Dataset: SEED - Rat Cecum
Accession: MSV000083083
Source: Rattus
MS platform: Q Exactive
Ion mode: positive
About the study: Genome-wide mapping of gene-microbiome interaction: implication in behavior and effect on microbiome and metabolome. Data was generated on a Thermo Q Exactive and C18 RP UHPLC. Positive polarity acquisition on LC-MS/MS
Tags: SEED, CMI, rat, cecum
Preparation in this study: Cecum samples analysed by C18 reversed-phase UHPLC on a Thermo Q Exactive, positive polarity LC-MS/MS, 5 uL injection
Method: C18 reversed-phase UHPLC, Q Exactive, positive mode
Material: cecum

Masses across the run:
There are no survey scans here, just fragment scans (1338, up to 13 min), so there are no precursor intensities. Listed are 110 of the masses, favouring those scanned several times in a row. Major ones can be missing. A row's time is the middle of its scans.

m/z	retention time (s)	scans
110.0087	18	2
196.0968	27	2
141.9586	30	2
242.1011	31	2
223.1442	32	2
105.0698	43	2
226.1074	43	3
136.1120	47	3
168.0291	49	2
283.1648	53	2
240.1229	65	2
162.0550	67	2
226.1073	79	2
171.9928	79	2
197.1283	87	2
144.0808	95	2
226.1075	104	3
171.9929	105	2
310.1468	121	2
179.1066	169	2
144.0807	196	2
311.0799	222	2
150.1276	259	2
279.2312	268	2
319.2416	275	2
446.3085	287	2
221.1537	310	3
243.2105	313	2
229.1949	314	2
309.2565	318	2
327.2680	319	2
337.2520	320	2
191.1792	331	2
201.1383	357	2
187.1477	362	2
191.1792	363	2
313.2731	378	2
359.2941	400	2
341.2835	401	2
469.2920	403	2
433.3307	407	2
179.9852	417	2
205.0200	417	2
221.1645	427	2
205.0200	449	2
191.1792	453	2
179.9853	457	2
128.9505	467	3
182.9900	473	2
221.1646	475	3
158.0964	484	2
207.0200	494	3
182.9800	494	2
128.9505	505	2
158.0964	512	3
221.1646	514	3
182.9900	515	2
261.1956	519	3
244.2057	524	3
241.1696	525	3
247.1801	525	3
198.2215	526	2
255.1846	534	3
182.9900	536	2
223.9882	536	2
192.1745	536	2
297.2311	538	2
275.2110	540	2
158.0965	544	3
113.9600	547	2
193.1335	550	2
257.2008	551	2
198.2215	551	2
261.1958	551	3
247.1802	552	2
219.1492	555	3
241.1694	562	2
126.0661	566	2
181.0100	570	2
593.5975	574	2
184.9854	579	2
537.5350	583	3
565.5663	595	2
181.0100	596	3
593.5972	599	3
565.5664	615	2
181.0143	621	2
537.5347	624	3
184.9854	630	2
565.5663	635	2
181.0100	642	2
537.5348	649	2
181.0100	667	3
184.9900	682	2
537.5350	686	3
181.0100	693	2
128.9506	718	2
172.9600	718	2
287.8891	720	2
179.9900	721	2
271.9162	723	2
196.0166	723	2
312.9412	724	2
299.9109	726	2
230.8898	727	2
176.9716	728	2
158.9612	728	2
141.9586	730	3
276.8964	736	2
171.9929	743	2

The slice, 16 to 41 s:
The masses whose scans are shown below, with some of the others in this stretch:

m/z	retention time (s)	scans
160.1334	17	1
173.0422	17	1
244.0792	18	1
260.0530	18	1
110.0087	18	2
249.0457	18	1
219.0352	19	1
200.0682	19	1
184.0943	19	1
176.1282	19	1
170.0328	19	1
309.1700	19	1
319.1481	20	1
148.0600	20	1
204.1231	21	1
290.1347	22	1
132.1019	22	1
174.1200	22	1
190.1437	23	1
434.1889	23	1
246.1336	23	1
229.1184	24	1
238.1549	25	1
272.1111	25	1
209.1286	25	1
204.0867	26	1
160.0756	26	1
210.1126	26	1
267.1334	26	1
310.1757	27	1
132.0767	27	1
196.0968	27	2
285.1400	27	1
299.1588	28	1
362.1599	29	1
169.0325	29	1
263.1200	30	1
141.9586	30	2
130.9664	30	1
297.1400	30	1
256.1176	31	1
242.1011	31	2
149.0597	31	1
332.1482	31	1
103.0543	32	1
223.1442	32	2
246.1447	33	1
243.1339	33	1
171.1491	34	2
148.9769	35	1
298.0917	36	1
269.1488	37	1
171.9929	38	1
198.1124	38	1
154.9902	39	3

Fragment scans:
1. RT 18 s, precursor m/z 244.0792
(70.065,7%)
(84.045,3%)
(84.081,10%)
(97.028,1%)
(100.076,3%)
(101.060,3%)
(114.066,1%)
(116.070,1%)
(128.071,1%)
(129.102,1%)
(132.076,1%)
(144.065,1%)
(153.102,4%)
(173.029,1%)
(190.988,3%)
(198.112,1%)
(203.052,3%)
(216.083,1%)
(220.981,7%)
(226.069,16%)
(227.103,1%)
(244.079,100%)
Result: Likely formula C8H15NO6 ([M+Na]+, ion C8H15NNaO6+). Confidence 0.95.
Peak assignments: 244.079 C8H15NNaO6+ (precursor); 226.069 C8H13NNaO5+ loss of H2O; 203.052 C6H12NaO6+ loss of C2H3N; 144.065 C6H10NO3+; 128.071 C6H10NO2+; 116.070 C5H10NO2+; 101.060 C5H9O2+; 100.076 C5H10NO+; 97.028 C5H5O2+; 84.081 C5H10N+; 84.045 C4H6NO+; 70.065 C4H8N+

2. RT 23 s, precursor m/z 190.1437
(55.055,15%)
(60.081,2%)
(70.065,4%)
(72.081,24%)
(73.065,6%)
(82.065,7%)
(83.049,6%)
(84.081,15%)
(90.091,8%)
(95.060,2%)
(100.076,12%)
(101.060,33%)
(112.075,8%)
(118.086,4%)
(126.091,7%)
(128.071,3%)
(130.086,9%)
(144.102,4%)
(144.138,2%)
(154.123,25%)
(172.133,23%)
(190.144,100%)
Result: Likely formula C9H19NO3 ([M+H]+, ion C9H20NO3+). Confidence 0.98.
Ranked candidates for C9H19NO3 [M+H]+: CC(O)C(C)NCCCCC(=O)O (in silico): 8%; 5-(4-hydroxybutylamino)pentanoic acid, O=C(O)CCCCNCCCCO: 7%; not listed: 85%
Peak assignments: 190.144 C9H20NO3+ (precursor); 172.133 C9H18NO2+ loss of H2O; 154.123 C9H16NO+ loss of 2 H2O; 144.138 C8H18NO+ loss of CH2O2; 144.102 C7H14NO2+ loss of C2H6O; 130.086 C6H12NO2+ loss of C3H8O; 128.071 C6H10NO2+; 126.091 C7H12NO+; 118.086 C5H12NO2+ loss of C4H8O; 112.075 C6H10NO+; 101.060 C5H9O2+ loss of C4H11NO; 100.076 C5H10NO+ loss of C4H10O2; 90.091 C4H12NO+; 84.081 C5H10N+; 83.049 C5H7O+; 82.065 C5H8N+; 73.065 C4H9O+; 72.081 C4H10N+; 70.065 C4H8N+; 60.081 C3H10N+; 55.055 C4H7+

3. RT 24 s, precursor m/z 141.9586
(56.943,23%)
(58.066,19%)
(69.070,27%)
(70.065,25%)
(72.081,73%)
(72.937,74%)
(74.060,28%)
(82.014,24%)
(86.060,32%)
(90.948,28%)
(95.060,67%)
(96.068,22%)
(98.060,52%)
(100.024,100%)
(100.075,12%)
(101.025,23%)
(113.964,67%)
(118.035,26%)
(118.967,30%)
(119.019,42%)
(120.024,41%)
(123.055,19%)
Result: Reads as iron adduct ion (FeC3H4NO2+). This scan alone may not settle the call. Confidence 0.94.

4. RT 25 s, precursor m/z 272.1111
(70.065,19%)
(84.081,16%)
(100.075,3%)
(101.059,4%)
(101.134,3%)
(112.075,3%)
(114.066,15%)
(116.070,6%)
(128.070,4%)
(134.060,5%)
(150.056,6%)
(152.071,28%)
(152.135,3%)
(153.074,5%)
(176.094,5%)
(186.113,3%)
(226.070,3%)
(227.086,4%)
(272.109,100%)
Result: Neutral losses: C2H6O to 226.070. Small ions: 152.071 C8H10NO2+, 128.070 C6H10NO2+, 116.070 C5H10NO2+, 114.066 C4H8N3O+, 112.075 C6H10NO+, 101.059 C5H9O2+, 84.081 C5H10N+, 70.065 C4H8N+.

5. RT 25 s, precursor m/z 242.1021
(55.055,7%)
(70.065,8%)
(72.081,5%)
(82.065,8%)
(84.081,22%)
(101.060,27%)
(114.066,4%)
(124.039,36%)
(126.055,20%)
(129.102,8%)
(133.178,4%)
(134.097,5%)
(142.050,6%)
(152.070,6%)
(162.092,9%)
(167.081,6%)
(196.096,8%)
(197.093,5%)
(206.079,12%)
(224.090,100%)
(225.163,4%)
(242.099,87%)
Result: Small ions: 167.081 C8H11N2O2+, 152.070 C8H10NO2+, 142.050 C6H8NO3+, 134.097 C9H12N+, 126.055 C6H8NO2+, 124.039 C6H6NO2+, 101.060 C5H9O2+, 84.081 C5H10N+, 82.065 C5H8N+, 72.081 C4H10N+, 70.065 C4H8N+, 55.055 C4H7+.

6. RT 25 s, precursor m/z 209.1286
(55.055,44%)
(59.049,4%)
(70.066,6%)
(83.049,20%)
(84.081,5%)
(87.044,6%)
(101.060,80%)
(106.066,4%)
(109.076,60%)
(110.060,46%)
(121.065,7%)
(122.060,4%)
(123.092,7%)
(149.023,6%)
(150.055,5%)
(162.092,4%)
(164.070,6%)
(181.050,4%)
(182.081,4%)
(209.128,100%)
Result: Ion formula probably C11H17N2O2+. Confidence 0.84.
Peak assignments: 209.128 C11H17N2O2+ (precursor); 164.070 C9H10NO2+ loss of C2H7N; 162.092 C10H12NO+ loss of CH5NO; 150.055 C8H8NO2+ loss of C3H9N; 123.092 C7H11N2+ loss of C4H6O2; 122.060 C7H8NO+ loss of C4H9NO; 121.065 C8H9O+ loss of C3H8N2O; 110.060 C6H8NO+ loss of C5H9NO; 109.076 C6H9N2+; 106.066 C7H8N+; 101.060 C5H9O2+; 87.044 C4H7O2+; 84.081 C5H10N+; 83.049 C5H7O+; 70.066 C4H8N+; 59.049 C3H7O+; 55.055 C4H7+

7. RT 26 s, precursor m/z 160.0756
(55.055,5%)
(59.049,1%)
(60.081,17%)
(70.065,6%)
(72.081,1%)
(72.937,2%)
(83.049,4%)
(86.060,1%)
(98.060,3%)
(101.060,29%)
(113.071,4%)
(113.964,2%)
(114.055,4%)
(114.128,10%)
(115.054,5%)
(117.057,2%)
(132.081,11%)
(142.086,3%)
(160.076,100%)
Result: Likely formula C10H9NO ([M+H]+, ion C10H10NO+).

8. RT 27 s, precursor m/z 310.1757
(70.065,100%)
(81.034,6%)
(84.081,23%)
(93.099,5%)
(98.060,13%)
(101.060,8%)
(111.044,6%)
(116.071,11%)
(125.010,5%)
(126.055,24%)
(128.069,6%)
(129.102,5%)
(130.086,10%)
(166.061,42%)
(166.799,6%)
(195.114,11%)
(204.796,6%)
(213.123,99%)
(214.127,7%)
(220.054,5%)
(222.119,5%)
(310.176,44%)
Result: [M+H]+ of C15H23N3O4; probably Pro-Pro-Pro, O=C(O)C1CCCN1C(=O)C1CCCN1C(=O)C1CCCN1 or a near isomer. Confidence 0.76. Class: Polypeptides.
Peak assignments: 310.176 C15H24N3O4+ (precursor); 213.123 C10H17N2O3+ loss of C5H7NO; 166.061 C7H8N3O2+; 130.086 C6H12NO2+; 129.102 C6H13N2O+; 126.055 C6H8NO2+; 116.071 C5H10NO2+; 111.044 C6H7O2+; 101.060 C5H9O2+; 98.060 C5H8NO+; 84.081 C5H10N+; 81.034 C5H5O+; 70.065 C4H8N+

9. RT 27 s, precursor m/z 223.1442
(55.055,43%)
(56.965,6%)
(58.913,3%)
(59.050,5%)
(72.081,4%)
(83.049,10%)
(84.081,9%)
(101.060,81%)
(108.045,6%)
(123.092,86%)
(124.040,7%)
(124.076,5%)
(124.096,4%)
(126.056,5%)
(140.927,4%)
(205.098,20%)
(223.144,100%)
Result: Ion formula probably C12H19N2O2+. Confidence 0.84.
Peak assignments: 223.144 C12H19N2O2+ (precursor); 126.056 C6H8NO2+ loss of C6H11N; 124.076 C7H10NO+ loss of C5H9NO; 124.040 C6H6NO2+ loss of C6H13N; 123.092 C7H11N2+; 108.045 C6H6NO+; 101.060 C5H9O2+; 84.081 C5H10N+; 83.049 C5H7O+; 72.081 C4H10N+; 59.050 C3H7O+; 55.055 C4H7+

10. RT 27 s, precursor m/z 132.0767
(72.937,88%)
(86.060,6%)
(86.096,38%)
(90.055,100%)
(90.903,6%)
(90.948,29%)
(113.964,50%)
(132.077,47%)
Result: [M+H]+ of C4H9N3O2, probably Creatine, CN(CC(=O)O)C(=N)N. Some main peaks are unassigned, so the spectrum may be mixed.

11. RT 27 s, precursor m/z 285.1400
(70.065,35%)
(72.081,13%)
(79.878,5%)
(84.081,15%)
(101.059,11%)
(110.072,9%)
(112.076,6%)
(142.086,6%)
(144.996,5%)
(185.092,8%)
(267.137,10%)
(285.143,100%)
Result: Small ions: 101.059 C5H9O2+, 84.081 C5H10N+, 72.081 C4H10N+, 70.065 C4H8N+.

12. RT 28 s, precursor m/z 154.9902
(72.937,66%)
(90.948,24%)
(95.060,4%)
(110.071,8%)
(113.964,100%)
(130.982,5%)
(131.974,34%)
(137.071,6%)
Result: Likely inorganic or metal-containing ion. Confidence 0.80.

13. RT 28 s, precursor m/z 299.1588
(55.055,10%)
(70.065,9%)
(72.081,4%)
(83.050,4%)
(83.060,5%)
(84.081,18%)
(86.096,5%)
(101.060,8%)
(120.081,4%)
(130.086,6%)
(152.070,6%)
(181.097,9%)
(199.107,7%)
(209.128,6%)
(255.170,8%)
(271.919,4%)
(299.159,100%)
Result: Ion formula probably C14H23N2O5+. Confidence 0.84.
Peak assignments: 299.159 C14H23N2O5+ (precursor); 255.170 C13H23N2O3+ loss of CO2; 209.128 C11H17N2O2+ loss of C3H6O3; 199.107 C9H15N2O3+; 181.097 C9H13N2O2+; 152.070 C8H10NO2+; 130.086 C6H12NO2+; 120.081 C8H10N+; 101.060 C5H9O2+; 86.096 C5H12N+; 84.081 C5H10N+; 83.060 C4H7N2+; 83.050 C5H7O+; 72.081 C4H10N+; 70.065 C4H8N+; 55.055 C4H7+

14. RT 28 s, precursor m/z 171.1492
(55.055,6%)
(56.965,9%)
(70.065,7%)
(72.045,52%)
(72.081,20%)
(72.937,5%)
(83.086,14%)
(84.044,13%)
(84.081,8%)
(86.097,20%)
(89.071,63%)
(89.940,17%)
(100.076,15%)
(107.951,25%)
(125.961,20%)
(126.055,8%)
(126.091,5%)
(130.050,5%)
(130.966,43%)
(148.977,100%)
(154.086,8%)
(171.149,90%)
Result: Ion formula probably C9H19N2O+.

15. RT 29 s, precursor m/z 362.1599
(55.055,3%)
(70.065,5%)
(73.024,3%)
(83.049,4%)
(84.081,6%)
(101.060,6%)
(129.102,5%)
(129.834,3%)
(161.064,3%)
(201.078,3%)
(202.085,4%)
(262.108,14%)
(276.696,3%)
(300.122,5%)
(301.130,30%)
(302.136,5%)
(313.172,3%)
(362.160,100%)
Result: Formula candidates: C19H24NO6+, score 0.77. Assuming C19H24NO6+: peaks explained: 300.122 C17H18NO4+, 262.108 C14H16NO4+, 202.085 C12H12NO2+, 101.060 C5H9O2+, 83.049 C5H7O+, 55.055 C4H7+.

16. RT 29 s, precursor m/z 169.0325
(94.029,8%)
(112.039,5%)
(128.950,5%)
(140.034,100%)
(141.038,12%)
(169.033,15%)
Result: [M+H]+ of C7H5NO4; a weak lead is 2,6-Pyridinedicarboxylic acid, O=C(O)c1cccc(C(=O)O)n1 or something close to it. Confidence 0.60. Class: Pyridines and derivatives. The selected precursor is its M+1 isotope peak.

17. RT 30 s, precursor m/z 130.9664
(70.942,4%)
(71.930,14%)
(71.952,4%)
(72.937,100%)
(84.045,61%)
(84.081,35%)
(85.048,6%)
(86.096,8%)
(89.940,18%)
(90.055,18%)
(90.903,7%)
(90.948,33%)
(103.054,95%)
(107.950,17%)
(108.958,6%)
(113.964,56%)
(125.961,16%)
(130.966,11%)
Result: Reads as iron adduct ion (FeC2H5NO2+). Confidence 0.97.

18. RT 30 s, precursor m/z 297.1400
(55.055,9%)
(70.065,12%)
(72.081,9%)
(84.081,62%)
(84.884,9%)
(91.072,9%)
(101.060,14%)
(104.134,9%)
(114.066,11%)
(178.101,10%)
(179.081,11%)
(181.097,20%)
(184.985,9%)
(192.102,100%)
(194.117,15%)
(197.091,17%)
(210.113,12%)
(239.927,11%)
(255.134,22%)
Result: Small ions: 114.066 C4H8N3O+, 84.081 C5H10N+, 72.081 C4H10N+, 70.065 C4H8N+, 55.055 C4H7+.

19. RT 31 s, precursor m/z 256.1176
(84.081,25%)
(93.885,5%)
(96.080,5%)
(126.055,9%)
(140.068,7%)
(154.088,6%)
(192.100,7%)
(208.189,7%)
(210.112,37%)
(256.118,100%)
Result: Ion formula C12H18NO5+; adduct and structure open. Another ion of the same compound would help confirm this. Confidence 0.91.
Peak assignments: 256.118 C12H18NO5+ (precursor); 210.112 C11H16NO3+ loss of CH2O2; 126.055 C6H8NO2+; 96.080 C6H10N+; 84.081 C5H10N+

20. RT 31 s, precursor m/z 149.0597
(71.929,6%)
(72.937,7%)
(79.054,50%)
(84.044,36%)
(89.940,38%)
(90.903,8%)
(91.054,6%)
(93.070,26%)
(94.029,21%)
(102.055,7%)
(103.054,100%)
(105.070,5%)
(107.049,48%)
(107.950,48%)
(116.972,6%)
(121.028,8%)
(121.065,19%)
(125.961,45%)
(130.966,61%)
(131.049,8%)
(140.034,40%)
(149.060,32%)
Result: Likely formula C9H8O2 ([M+H]+, ion C9H9O2+).

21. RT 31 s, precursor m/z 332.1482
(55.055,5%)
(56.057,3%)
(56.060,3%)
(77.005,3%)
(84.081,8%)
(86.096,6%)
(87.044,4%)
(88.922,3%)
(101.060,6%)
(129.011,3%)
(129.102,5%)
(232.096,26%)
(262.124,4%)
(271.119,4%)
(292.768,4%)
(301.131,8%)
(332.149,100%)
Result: Ion formula probably C18H22NO5+. This scan alone may not settle the call. Confidence 0.79.
Ranked candidates for C18H21NO5 [M+H]+: Undulatine, COc1c2c(cc3c1OCO3)C13CCN(C2)C1CC(OC)C1OC13: 24%; not listed: 76%
Peak assignments: 332.149 C18H22NO5+ (precursor); 301.131 C17H19NO4+•; 271.119 C16H17NO3+•; 232.096 C13H14NO3+; 101.060 C5H9O2+; 87.044 C4H7O2+; 86.096 C5H12N+; 84.081 C5H10N+; 55.055 C4H7+

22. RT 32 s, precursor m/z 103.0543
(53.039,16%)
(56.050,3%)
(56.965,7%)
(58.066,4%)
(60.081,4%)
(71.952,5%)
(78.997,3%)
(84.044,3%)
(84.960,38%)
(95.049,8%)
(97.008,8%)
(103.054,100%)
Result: Ion formula C8H7+; adduct and structure open. This scan alone may not settle the call.

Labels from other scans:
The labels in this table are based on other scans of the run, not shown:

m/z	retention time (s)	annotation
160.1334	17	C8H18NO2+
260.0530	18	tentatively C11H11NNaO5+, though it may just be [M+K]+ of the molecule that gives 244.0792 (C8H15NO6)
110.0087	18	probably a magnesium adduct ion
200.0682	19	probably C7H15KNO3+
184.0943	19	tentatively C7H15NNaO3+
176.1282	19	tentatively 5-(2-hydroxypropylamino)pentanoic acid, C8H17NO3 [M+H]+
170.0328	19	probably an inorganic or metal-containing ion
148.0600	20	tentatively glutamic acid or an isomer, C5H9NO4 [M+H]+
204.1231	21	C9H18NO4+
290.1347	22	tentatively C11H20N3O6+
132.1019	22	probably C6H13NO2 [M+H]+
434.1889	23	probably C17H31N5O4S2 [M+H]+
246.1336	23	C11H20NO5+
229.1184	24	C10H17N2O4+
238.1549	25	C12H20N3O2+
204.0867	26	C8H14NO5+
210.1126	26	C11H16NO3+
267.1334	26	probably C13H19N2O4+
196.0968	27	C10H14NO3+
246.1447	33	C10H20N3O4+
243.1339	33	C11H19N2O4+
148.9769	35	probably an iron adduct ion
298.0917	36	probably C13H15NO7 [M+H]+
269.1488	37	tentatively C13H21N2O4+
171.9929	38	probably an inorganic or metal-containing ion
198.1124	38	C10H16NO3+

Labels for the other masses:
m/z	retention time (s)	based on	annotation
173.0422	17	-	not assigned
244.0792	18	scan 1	probably C8H15NO6 [M+Na]+
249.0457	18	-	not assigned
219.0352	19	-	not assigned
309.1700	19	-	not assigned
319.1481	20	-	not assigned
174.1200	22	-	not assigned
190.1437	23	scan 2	probably C9H19NO3 [M+H]+
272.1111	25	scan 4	not assigned
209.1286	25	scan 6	tentatively C11H17N2O2+
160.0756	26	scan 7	probably C10H9NO [M+H]+
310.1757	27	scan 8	likely Pro-Pro-Pro or an isomer, C15H23N3O4 [M+H]+
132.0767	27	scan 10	likely Creatine, C4H9N3O2 [M+H]+ (the spectrum may be mixed)
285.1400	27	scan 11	not assigned
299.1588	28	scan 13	tentatively C14H23N2O5+
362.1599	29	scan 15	not assigned
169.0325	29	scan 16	perhaps an isotope peak of C7H6NO4+
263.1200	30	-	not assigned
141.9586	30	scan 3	probably an iron adduct ion
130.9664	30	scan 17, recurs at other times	probably an iron adduct ion (perhaps background, or a peak's tail)
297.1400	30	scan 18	not assigned
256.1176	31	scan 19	probably C12H18NO5+
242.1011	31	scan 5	not assigned
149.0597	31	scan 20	probably C9H8O2 [M+H]+
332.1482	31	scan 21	tentatively C18H22NO5+
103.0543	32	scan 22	probably C8H7+
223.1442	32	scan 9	tentatively C12H19N2O2+
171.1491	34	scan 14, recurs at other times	tentatively C9H19N2O+ (perhaps background, or a peak's tail)
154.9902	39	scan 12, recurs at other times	probably an inorganic or metal-containing ion (perhaps background, or a peak's tail)